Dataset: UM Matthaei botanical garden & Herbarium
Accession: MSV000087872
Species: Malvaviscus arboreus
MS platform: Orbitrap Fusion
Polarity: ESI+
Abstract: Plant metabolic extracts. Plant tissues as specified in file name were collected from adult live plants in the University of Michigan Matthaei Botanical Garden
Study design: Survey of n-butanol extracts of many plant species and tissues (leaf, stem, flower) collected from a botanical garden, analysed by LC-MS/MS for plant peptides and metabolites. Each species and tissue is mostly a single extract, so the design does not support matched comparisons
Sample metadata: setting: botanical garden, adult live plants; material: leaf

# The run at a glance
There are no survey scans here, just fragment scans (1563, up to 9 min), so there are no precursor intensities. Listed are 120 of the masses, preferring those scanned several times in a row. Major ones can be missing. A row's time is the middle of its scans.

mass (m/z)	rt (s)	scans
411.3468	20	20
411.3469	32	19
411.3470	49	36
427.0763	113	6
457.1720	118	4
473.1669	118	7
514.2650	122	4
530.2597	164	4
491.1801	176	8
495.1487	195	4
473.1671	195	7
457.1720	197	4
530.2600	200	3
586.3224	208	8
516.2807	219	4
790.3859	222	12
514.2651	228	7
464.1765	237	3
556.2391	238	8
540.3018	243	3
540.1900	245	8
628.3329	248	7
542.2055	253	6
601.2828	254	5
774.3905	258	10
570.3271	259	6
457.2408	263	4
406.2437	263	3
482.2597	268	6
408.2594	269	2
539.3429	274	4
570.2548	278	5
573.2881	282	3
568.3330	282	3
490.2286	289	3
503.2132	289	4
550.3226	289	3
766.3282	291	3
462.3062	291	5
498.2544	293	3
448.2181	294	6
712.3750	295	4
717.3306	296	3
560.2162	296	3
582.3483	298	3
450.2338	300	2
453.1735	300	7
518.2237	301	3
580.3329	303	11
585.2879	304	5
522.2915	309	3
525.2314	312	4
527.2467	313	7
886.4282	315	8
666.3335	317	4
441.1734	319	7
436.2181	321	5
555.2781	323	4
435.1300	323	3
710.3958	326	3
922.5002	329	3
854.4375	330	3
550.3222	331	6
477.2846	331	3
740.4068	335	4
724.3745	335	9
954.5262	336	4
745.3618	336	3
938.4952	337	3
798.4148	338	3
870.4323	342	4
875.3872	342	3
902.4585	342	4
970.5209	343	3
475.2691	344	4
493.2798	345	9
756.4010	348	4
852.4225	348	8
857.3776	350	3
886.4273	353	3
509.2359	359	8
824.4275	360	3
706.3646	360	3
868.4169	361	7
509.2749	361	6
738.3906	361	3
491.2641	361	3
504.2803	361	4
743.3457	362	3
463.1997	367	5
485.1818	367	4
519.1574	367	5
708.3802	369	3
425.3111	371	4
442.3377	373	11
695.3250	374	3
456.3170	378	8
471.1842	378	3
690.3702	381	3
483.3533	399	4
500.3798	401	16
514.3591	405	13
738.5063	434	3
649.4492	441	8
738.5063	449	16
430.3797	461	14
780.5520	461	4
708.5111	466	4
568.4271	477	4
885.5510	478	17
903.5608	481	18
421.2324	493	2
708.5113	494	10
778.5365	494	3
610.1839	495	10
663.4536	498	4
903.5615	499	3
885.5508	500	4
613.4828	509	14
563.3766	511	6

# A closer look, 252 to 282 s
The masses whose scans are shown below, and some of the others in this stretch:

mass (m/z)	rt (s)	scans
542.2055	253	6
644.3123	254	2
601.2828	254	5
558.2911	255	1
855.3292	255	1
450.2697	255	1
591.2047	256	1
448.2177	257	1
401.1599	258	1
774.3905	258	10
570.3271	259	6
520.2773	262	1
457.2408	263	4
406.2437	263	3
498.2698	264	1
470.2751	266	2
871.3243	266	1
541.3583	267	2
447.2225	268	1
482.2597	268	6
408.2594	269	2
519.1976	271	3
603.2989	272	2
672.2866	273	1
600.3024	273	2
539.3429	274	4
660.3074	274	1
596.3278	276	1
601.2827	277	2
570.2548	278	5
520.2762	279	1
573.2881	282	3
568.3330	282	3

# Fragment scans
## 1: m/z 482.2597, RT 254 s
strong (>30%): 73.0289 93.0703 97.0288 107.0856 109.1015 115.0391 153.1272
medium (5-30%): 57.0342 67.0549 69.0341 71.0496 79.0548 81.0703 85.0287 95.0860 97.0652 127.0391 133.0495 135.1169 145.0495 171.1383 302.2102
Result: Ion C21H40NO11+, likely [M+NH4]+ of C21H36O11; structure open. Confidence 0.98.
Peak assignments:
  m/z 302.2102 C19H28NO2+
  m/z 171.1383 C10H19O2+
  m/z 153.1272 C10H17O+
  m/z 145.0495 C6H9O4+
  m/z 135.1169 C10H15+
  m/z 133.0495 C5H9O4+
  m/z 127.0391 C6H7O3+
  m/z 115.0391 C5H7O3+
  m/z 109.1015 C8H13+
  m/z 107.0856 C8H11+
  m/z 97.0652 C6H9O+
  m/z 97.0288 C5H5O2+
  m/z 95.0860 C7H11+
  m/z 93.0703 C7H9+
  m/z 85.0287 C4H5O2+
  m/z 81.0703 C6H9+
  m/z 79.0548 C6H7+
  m/z 73.0289 C3H5O2+
  m/z 71.0496 C4H7O+
  m/z 69.0341 C4H5O+
  m/z 67.0549 C5H7+
  m/z 57.0342 C3H5O+

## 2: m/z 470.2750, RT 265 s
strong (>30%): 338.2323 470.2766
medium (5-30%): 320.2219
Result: Ion formula C24H40NO8+; adduct and structure open. Confidence 0.97.
Peak assignments:
  m/z 470.2766 C24H40NO8+ precursor
  m/z 338.2323 C19H32NO4+
  m/z 320.2219 C19H30NO3+

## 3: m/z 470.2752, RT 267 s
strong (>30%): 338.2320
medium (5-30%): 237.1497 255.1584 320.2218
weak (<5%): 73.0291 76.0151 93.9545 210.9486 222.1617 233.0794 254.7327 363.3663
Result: Ion formula C24H40NO8+; adduct and structure open. Confidence 0.97.
Peak assignments:
  m/z 338.2320 C19H32NO4+
  m/z 320.2218 C19H30NO3+
  m/z 255.1584 C14H23O4+
  m/z 237.1497 C14H21O3+
  m/z 73.0291 C3H5O2+

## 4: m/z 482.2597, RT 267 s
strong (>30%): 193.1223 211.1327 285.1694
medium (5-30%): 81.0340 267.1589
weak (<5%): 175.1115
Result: Ion C21H40NO11+, likely [M+NH4]+ of C21H36O11; structure open. Confidence 0.97.
Peak assignments:
  m/z 285.1694 C15H25O5+
  m/z 211.1327 C12H19O3+
  m/z 193.1223 C12H17O2+
  m/z 175.1115 C12H15O+
  m/z 81.0340 C5H5O+

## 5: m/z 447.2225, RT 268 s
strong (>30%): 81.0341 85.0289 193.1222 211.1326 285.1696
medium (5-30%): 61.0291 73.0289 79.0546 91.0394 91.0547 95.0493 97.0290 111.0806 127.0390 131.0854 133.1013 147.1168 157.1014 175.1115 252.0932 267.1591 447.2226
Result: Ion formula C21H35O10+; adduct and structure open. Confidence 0.99.
Peak assignments:
  m/z 447.2226 C21H35O10+ precursor
  m/z 285.1696 C15H25O5+
  m/z 267.1591 C15H23O4+
  m/z 211.1326 C12H19O3+
  m/z 193.1222 C12H17O2+
  m/z 175.1115 C12H15O+
  m/z 157.1014 C12H13+
  m/z 147.1168 C11H15+
  m/z 133.1013 C10H13+
  m/z 131.0854 C10H11+
  m/z 127.0390 C6H7O3+
  m/z 111.0806 C7H11O+
  m/z 97.0290 C5H5O2+
  m/z 95.0493 C6H7O+
  m/z 91.0547 C7H7+
  m/z 91.0394 C3H7O3+
  m/z 85.0289 C4H5O2+
  m/z 81.0341 C5H5O+
  m/z 79.0546 C6H7+
  m/z 73.0289 C3H5O2+
  m/z 61.0291 C2H5O2+

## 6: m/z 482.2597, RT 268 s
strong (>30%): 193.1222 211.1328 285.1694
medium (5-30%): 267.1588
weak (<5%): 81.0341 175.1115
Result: Ion C21H40NO11+, likely [M+NH4]+ of C21H36O11; structure open. Confidence 0.97.
Peak assignments:
  m/z 285.1694 C15H25O5+
  m/z 211.1328 C12H19O3+
  m/z 193.1222 C12H17O2+
  m/z 175.1115 C12H15O+
  m/z 81.0341 C5H5O+

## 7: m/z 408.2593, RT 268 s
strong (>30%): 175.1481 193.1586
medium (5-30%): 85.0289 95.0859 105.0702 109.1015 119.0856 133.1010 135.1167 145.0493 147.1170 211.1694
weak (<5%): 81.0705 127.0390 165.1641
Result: Level 3: related to the [M+NH4]+ ion of Atractyloside A, CC(C)(OC1OC(CO)C(O)C(O)C1O)C1CCC(O)(CO)C2CC(=O)C(C)(O)C2C1, with -C2H2O2 (-58.0055 Da). 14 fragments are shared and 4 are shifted. Likely C19H34O8, observed as [M+NH4]+. Treat the relationship as a lead only.
Peak assignments:
  m/z 211.1694 C13H23O2+
  m/z 193.1586 C13H21O+
  m/z 175.1481 C13H19+
  m/z 165.1641 C12H21+
  m/z 147.1170 C11H15+
  m/z 135.1167 C10H15+
  m/z 133.1010 C10H13+
  m/z 119.0856 C9H11+
  m/z 109.1015 C8H13+
  m/z 105.0702 C8H9+
  m/z 95.0859 C7H11+
  m/z 85.0289 C4H5O2+
  m/z 81.0705 C6H9+

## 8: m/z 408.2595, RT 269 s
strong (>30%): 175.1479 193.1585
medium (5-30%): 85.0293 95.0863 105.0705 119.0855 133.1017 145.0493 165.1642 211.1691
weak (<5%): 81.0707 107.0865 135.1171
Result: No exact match. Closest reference: Atractyloside A, CC(C)(OC1OC(CO)C(O)C(O)C1O)C1CCC(O)(CO)C2CC(=O)C(C)(O)C2C1 ([M+NH4]+ 466.2647), shifted by -58.0055 (-C2H2O2). 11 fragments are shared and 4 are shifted. That gives C19H34O8 ([M+NH4]+). The scaffold is a hypothesis.
Peak assignments:
  m/z 211.1691 C13H23O2+
  m/z 193.1585 C13H21O+
  m/z 175.1479 C13H19+
  m/z 165.1642 C12H21+
  m/z 135.1171 C10H15+
  m/z 133.1017 C10H13+
  m/z 119.0855 C9H11+
  m/z 107.0865 C8H11+
  m/z 105.0705 C8H9+
  m/z 95.0863 C7H11+
  m/z 85.0293 C4H5O2+
  m/z 81.0707 C6H9+

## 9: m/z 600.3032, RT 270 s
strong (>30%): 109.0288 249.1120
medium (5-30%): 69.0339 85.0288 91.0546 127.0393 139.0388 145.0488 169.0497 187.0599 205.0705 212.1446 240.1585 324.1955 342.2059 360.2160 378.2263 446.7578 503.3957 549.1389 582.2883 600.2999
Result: Ion formula probably C29H46NO12+. A better scan would help confirm this. Confidence 0.89.
Peak assignments:
  m/z 600.2999 C29H46NO12+ precursor
  m/z 378.2263 C21H32NO5+
  m/z 360.2160 C21H30NO4+
  m/z 342.2059 C21H28NO3+
  m/z 324.1955 C21H26NO2+
  m/z 249.1120 C14H17O4+
  m/z 240.1585 C13H22NO3+
  m/z 212.1446 C15H18N+
  m/z 205.0705 C8H13O6+
  m/z 187.0599 C8H11O5+
  m/z 169.0497 C8H9O4+
  m/z 145.0488 C6H9O4+
  m/z 139.0388 C7H7O3+
  m/z 127.0393 C6H7O3+
  m/z 109.0288 C6H5O2+
  m/z 91.0546 C7H7+
  m/z 85.0288 C4H5O2+
  m/z 69.0339 C4H5O+

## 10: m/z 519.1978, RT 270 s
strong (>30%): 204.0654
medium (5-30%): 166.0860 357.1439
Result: Ranked ion formulas (unconfirmed): C25H31N2O10+, score 0.48.

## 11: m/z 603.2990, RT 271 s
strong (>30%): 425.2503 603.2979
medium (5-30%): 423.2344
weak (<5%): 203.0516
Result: Ion C27H48NaO13+, likely [M+Na]+ of C27H48O13; structure open. Confidence 0.98.
Peak assignments:
  m/z 603.2979 C27H48NaO13+ precursor
  m/z 425.2503 C21H38NaO7+
  m/z 423.2344 C21H36NaO7+
Possible structures for C27H48O13 [M+Na]+ (probability):
  0.13 C=CC(C)(CCC=C(C)CCC(OC1OC(CO)C(O)C(O)C1O)C(C)(C)O)OC1OC(CO)C(O)C(O)C1O (in silico)
  0.05 C=CC(C)(CCC=C(C)CCC(O)C(C)(C)OC1OC(CO)C(O)C(O)C1O)OC1OC(CO)C(O)C(O)C1O (in silico)
  0.82 something else

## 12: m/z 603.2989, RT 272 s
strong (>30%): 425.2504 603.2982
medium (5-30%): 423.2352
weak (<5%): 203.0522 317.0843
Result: Ion C27H48NaO13+, likely [M+Na]+ of C27H48O13; structure open. Confidence 0.96.
Peak assignments:
  m/z 603.2982 C27H48NaO13+ precursor
  m/z 425.2504 C21H38NaO7+
  m/z 423.2352 C21H36NaO7+
  m/z 317.0843 C11H18NaO9+
  m/z 203.0522 C6H12NaO6+
Possible structures for C27H48O13 [M+Na]+ (probability):
  0.13 C=CC(C)(CCC=C(C)CCC(OC1OC(CO)C(O)C(O)C1O)C(C)(C)O)OC1OC(CO)C(O)C(O)C1O (in silico)
  0.05 C=CC(C)(CCC=C(C)CCC(O)C(C)(C)OC1OC(CO)C(O)C(O)C1O)OC1OC(CO)C(O)C(O)C1O (in silico)
  0.82 something else

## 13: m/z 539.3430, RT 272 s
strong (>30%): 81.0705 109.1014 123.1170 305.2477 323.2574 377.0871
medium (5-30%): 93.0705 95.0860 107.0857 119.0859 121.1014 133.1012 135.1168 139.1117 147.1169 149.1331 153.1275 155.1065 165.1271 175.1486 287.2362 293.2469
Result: Ion formula probably C26H51O11+. Another ion of the same compound would help confirm this. Confidence 0.52.
Peak assignments:
  m/z 293.2469 C19H33O2+
  m/z 287.2362 C20H31O+
  m/z 175.1486 C13H19+
  m/z 165.1271 C11H17O+
  m/z 155.1065 C9H15O2+
  m/z 153.1275 C10H17O+
  m/z 149.1331 C11H17+
  m/z 147.1169 C11H15+
  m/z 139.1117 C9H15O+
  m/z 135.1168 C10H15+
  m/z 133.1012 C10H13+
  m/z 123.1170 C9H15+
  m/z 121.1014 C9H13+
  m/z 119.0859 C9H11+
  m/z 109.1014 C8H13+
  m/z 107.0857 C8H11+
  m/z 95.0860 C7H11+
  m/z 93.0705 C7H9+
  m/z 81.0705 C6H9+

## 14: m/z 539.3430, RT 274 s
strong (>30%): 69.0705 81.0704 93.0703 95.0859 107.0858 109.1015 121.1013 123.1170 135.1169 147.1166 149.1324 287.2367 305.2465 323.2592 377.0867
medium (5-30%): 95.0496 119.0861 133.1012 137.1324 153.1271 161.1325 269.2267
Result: Ion formula probably C26H51O11+. Another ion of the same compound would help confirm this. Confidence 0.65.
Peak assignments:
  m/z 287.2367 C20H31O+
  m/z 269.2267 C20H29+
  m/z 161.1325 C12H17+
  m/z 153.1271 C10H17O+
  m/z 149.1324 C11H17+
  m/z 147.1166 C11H15+
  m/z 137.1324 C10H17+
  m/z 135.1169 C10H15+
  m/z 133.1012 C10H13+
  m/z 123.1170 C9H15+
  m/z 121.1013 C9H13+
  m/z 119.0861 C9H11+
  m/z 109.1015 C8H13+
  m/z 107.0858 C8H11+
  m/z 95.0859 C7H11+
  m/z 95.0496 C6H7O+
  m/z 93.0703 C7H9+
  m/z 81.0704 C6H9+
  m/z 69.0705 C5H9+

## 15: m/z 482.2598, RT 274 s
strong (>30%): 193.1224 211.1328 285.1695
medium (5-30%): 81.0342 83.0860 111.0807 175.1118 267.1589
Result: Ion C21H40NO11+, likely [M+NH4]+ of C21H36O11; structure open. Confidence 0.98.
Peak assignments:
  m/z 285.1695 C15H25O5+
  m/z 211.1328 C12H19O3+
  m/z 193.1224 C12H17O2+
  m/z 175.1118 C12H15O+
  m/z 111.0807 C7H11O+
  m/z 83.0860 C6H11+
  m/z 81.0342 C5H5O+

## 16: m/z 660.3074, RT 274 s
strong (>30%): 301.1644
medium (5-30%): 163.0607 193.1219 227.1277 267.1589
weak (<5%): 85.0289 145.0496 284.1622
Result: Ranked ion formulas (unconfirmed): C27H50NO17+, score 0.74. The first would be C27H46O17 as [M+NH4]+. Assuming C27H50NO17+: assigned ions: 301.1644 C15H25O6+, 267.1589 C15H23O4+, 227.1277 C12H19O4+, 193.1219 C12H17O2+, 163.0607 C6H11O5+, 145.0496 C6H9O4+, 85.0289 C4H5O2+.

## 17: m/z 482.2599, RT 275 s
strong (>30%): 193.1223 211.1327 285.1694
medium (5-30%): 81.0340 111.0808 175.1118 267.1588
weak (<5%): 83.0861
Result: Ion C21H40NO11+, likely [M+NH4]+ of C21H36O11; structure open. Confidence 0.98.
Peak assignments:
  m/z 285.1694 C15H25O5+
  m/z 211.1327 C12H19O3+
  m/z 193.1223 C12H17O2+
  m/z 175.1118 C12H15O+
  m/z 111.0808 C7H11O+
  m/z 83.0861 C6H11+
  m/z 81.0340 C5H5O+

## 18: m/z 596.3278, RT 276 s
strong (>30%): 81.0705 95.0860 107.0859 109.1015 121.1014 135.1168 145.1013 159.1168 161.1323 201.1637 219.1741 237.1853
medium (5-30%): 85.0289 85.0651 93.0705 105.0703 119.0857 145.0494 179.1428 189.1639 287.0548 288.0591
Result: Ion C27H50NO13+, likely [M+NH4]+ of C27H46O13; structure open. Confidence 0.99.
Peak assignments:
  m/z 287.0548 C15H11O6+
  m/z 237.1853 C15H25O2+
  m/z 219.1741 C15H23O+
  m/z 201.1637 C15H21+
  m/z 189.1639 C14H21+
  m/z 179.1428 C12H19O+
  m/z 161.1323 C12H17+
  m/z 159.1168 C12H15+
  m/z 145.1013 C11H13+
  m/z 145.0494 C6H9O4+
  m/z 135.1168 C10H15+
  m/z 121.1014 C9H13+
  m/z 119.0857 C9H11+
  m/z 109.1015 C8H13+
  m/z 107.0859 C8H11+
  m/z 105.0703 C8H9+
  m/z 95.0860 C7H11+
  m/z 93.0705 C7H9+
  m/z 85.0651 C5H9O+
  m/z 85.0289 C4H5O2+
  m/z 81.0705 C6H9+

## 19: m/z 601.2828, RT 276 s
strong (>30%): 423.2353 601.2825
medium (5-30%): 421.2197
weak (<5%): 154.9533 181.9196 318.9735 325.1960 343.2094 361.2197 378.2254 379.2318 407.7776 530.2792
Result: Appears at about the same time as scan 18, and together they fit one molecule, C27H46O13, as [M+NH4]+ there and [M+Na]+ here. The ion is then C27H46NaO13+.
Peak assignments:
  m/z 601.2825 C27H46NaO13+ precursor
  m/z 423.2353 C21H36NaO7+
  m/z 421.2197 C21H34NaO7+
  m/z 379.2318 C18H35O8+
  m/z 361.2197 C16H34NaO7+
  m/z 343.2094 C16H32NaO6+
  m/z 325.1960 C25H25+

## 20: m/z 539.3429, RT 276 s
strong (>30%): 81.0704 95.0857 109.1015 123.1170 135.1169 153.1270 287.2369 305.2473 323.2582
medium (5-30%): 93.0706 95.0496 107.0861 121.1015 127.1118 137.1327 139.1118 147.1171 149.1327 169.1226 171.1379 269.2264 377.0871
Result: Ion formula probably C26H51O11+. Another ion of the same compound would help confirm this. Confidence 0.69.
Peak assignments:
  m/z 287.2369 C20H31O+
  m/z 269.2264 C20H29+
  m/z 171.1379 C10H19O2+
  m/z 169.1226 C10H17O2+
  m/z 153.1270 C10H17O+
  m/z 149.1327 C11H17+
  m/z 147.1171 C11H15+
  m/z 139.1118 C9H15O+
  m/z 137.1327 C10H17+
  m/z 135.1169 C10H15+
  m/z 127.1118 C8H15O+
  m/z 123.1170 C9H15+
  m/z 121.1015 C9H13+
  m/z 109.1015 C8H13+
  m/z 107.0861 C8H11+
  m/z 95.0857 C7H11+
  m/z 95.0496 C6H7O+
  m/z 93.0706 C7H9+
  m/z 81.0704 C6H9+

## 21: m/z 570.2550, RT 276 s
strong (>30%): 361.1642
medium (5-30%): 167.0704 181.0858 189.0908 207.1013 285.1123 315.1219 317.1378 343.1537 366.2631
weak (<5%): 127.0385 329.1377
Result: Tentatively COc1cc(C2Oc3c(OC)cc(CCCO)cc3C2COC2OC(CO)C(O)C(O)C2O)cc(OC)c1O or a related isomer (C27H36O12, [M+NH4]+). Confidence 0.52. Class: 2-arylbenzofuran flavonoids.
Peak assignments:
  m/z 366.2631 C21H36NO4+
  m/z 361.1642 C20H25O6+
  m/z 343.1537 C20H23O5+
  m/z 329.1377 C19H21O5+
  m/z 317.1378 C18H21O5+
  m/z 315.1219 C18H19O5+
  m/z 285.1123 C17H17O4+
  m/z 207.1013 C12H15O3+
  m/z 189.0908 C12H13O2+
  m/z 181.0858 C10H13O3+
  m/z 167.0704 C9H11O3+
  m/z 127.0385 C6H7O3+

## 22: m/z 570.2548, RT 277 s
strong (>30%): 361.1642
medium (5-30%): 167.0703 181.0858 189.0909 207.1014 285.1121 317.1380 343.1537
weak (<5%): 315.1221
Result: Tentatively COc1cc(C2Oc3c(OC)cc(CCCO)cc3C2COC2OC(CO)C(O)C(O)C2O)cc(OC)c1O or a related isomer (C27H36O12, [M+NH4]+). Confidence 0.52.
Peak assignments:
  m/z 361.1642 C20H25O6+
  m/z 343.1537 C20H23O5+
  m/z 317.1380 C18H21O5+
  m/z 315.1221 C18H19O5+
  m/z 285.1121 C17H17O4+
  m/z 207.1014 C12H15O3+
  m/z 189.0909 C12H13O2+
  m/z 181.0858 C10H13O3+
  m/z 167.0703 C9H11O3+

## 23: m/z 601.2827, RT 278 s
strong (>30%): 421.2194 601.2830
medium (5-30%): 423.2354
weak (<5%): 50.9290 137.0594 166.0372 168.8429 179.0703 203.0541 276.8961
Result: Elutes with scan 18, and the two masses fit one molecule, C27H46O13, as [M+NH4]+ there and [M+Na]+ here. The ion is then C27H46NaO13+.
Peak assignments:
  m/z 601.2830 C27H46NaO13+ precursor
  m/z 423.2354 C21H36NaO7+
  m/z 421.2194 C21H34NaO7+
  m/z 203.0541 C8H11O6+
  m/z 179.0703 C10H11O3+
  m/z 137.0594 C8H9O2+

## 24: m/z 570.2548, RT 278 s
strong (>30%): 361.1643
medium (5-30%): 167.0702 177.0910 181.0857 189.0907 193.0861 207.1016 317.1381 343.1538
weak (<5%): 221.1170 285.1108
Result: Tentatively COc1cc(C2Oc3c(OC)cc(CCCO)cc3C2COC2OC(CO)C(O)C(O)C2O)cc(OC)c1O or a related isomer (C27H36O12, [M+NH4]+). Confidence 0.52. Class: 2-arylbenzofuran flavonoids.
Peak assignments:
  m/z 361.1643 C20H25O6+
  m/z 343.1538 C20H23O5+
  m/z 317.1381 C18H21O5+
  m/z 221.1170 C13H17O3+
  m/z 207.1016 C12H15O3+
  m/z 193.0861 C11H13O3+
  m/z 189.0907 C12H13O2+
  m/z 181.0857 C10H13O3+
  m/z 177.0910 C11H13O2+
  m/z 167.0702 C9H11O3+

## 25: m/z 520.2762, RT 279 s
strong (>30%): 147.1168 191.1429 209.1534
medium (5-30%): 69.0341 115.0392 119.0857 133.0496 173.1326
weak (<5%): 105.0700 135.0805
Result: Ion C24H42NO11+, likely [M+NH4]+ of C24H38O11; structure open. Confidence 0.98.
Peak assignments:
  m/z 209.1534 C13H21O2+
  m/z 191.1429 C13H19O+
  m/z 173.1326 C13H17+
  m/z 147.1168 C11H15+
  m/z 135.0805 C9H11O+
  m/z 133.0496 C5H9O4+
  m/z 119.0857 C9H11+
  m/z 115.0392 C5H7O3+
  m/z 105.0700 C8H9+
  m/z 69.0341 C4H5O+
Possible structures for C24H38O11 [M+NH4]+ (probability):
  0.09 CC1=C(C=CC(C)OC2OC(COC3OCC(O)C(O)C3O)C(O)C(O)C2O)C(C)(C)CC(=O)C1
  0.03 CC(=O)C=CC1=C(C)CC(OC2OC(COC3OCC(O)(CO)C3O)C(O)C(O)C2O)CC1(C)C
  0.88 something else

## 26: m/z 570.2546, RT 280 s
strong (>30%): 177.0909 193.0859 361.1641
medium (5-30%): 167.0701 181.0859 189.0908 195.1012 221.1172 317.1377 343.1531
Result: Tentatively COc1cc(C2Oc3c(OC)cc(CCCO)cc3C2COC2OC(CO)C(O)C(O)C2O)cc(OC)c1O or a related isomer (C27H36O12, [M+NH4]+). Confidence 0.52. Class: 2-arylbenzofuran flavonoids.
Peak assignments:
  m/z 361.1641 C20H25O6+
  m/z 343.1531 C20H23O5+
  m/z 317.1377 C18H21O5+
  m/z 221.1172 C13H17O3+
  m/z 195.1012 C11H15O3+
  m/z 193.0859 C11H13O3+
  m/z 189.0908 C12H13O2+
  m/z 181.0859 C10H13O3+
  m/z 177.0909 C11H13O2+
  m/z 167.0701 C9H11O3+
Possible structures for C27H36O12 [M+NH4]+ (probability):
  0.25 COc1cc(C2Oc3c(OC)cc(CCCO)cc3C2COC2OC(CO)C(O)C(O)C2O)cc(OC)c1O
  0.75 something else

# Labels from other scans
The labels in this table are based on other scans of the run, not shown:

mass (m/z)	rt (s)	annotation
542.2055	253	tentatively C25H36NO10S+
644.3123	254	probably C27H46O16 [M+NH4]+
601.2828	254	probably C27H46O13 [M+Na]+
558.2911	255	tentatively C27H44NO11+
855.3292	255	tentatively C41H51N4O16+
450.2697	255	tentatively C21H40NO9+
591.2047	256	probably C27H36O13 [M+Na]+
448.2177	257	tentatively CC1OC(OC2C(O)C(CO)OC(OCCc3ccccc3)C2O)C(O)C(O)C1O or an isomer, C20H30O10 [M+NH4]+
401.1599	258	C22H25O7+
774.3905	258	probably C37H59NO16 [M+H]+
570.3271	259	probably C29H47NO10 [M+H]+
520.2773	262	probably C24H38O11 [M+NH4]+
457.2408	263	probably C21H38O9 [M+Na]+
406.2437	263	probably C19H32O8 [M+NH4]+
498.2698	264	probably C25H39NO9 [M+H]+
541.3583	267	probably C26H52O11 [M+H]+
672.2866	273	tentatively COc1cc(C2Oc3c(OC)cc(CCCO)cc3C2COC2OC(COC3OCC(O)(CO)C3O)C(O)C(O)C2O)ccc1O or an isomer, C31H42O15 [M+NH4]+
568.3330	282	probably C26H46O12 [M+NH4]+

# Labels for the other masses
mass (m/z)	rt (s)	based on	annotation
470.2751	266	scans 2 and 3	C24H40NO8+
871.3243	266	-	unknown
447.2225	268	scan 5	C21H35O10+
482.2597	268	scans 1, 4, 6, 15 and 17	probably C21H36O11 [M+NH4]+
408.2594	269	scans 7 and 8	probably C19H34O8 [M+NH4]+
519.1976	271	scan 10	unknown
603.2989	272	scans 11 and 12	probably C27H48O13 [M+Na]+
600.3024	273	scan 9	tentatively C29H46NO12+
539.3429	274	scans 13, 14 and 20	tentatively C26H51O11+
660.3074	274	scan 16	unknown
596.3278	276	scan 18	probably C27H46O13 [M+NH4]+
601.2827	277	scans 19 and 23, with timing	probably [M+Na]+ of the molecule that gives 596.3278 (C27H46O13)
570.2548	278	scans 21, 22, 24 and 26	tentatively COc1cc(C2Oc3c(OC)cc(CCCO)cc3C2COC2OC(CO)C(O)C(O)C2O)cc(OC)c1O or an isomer, C27H36O12 [M+NH4]+
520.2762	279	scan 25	probably C24H38O11 [M+NH4]+
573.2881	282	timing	probably [M+Na]+ of the molecule that gives 568.3330 (C26H46O12)

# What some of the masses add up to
- At 276 s, 2 masses probably come from one molecule, C27H46O13: 596.3278 [M+NH4]+ and 601.2827 [M+Na]+.
- At 282 s, 2 masses probably come from one molecule, C26H46O12: 568.3330 [M+NH4]+ and 573.2881 [M+Na]+.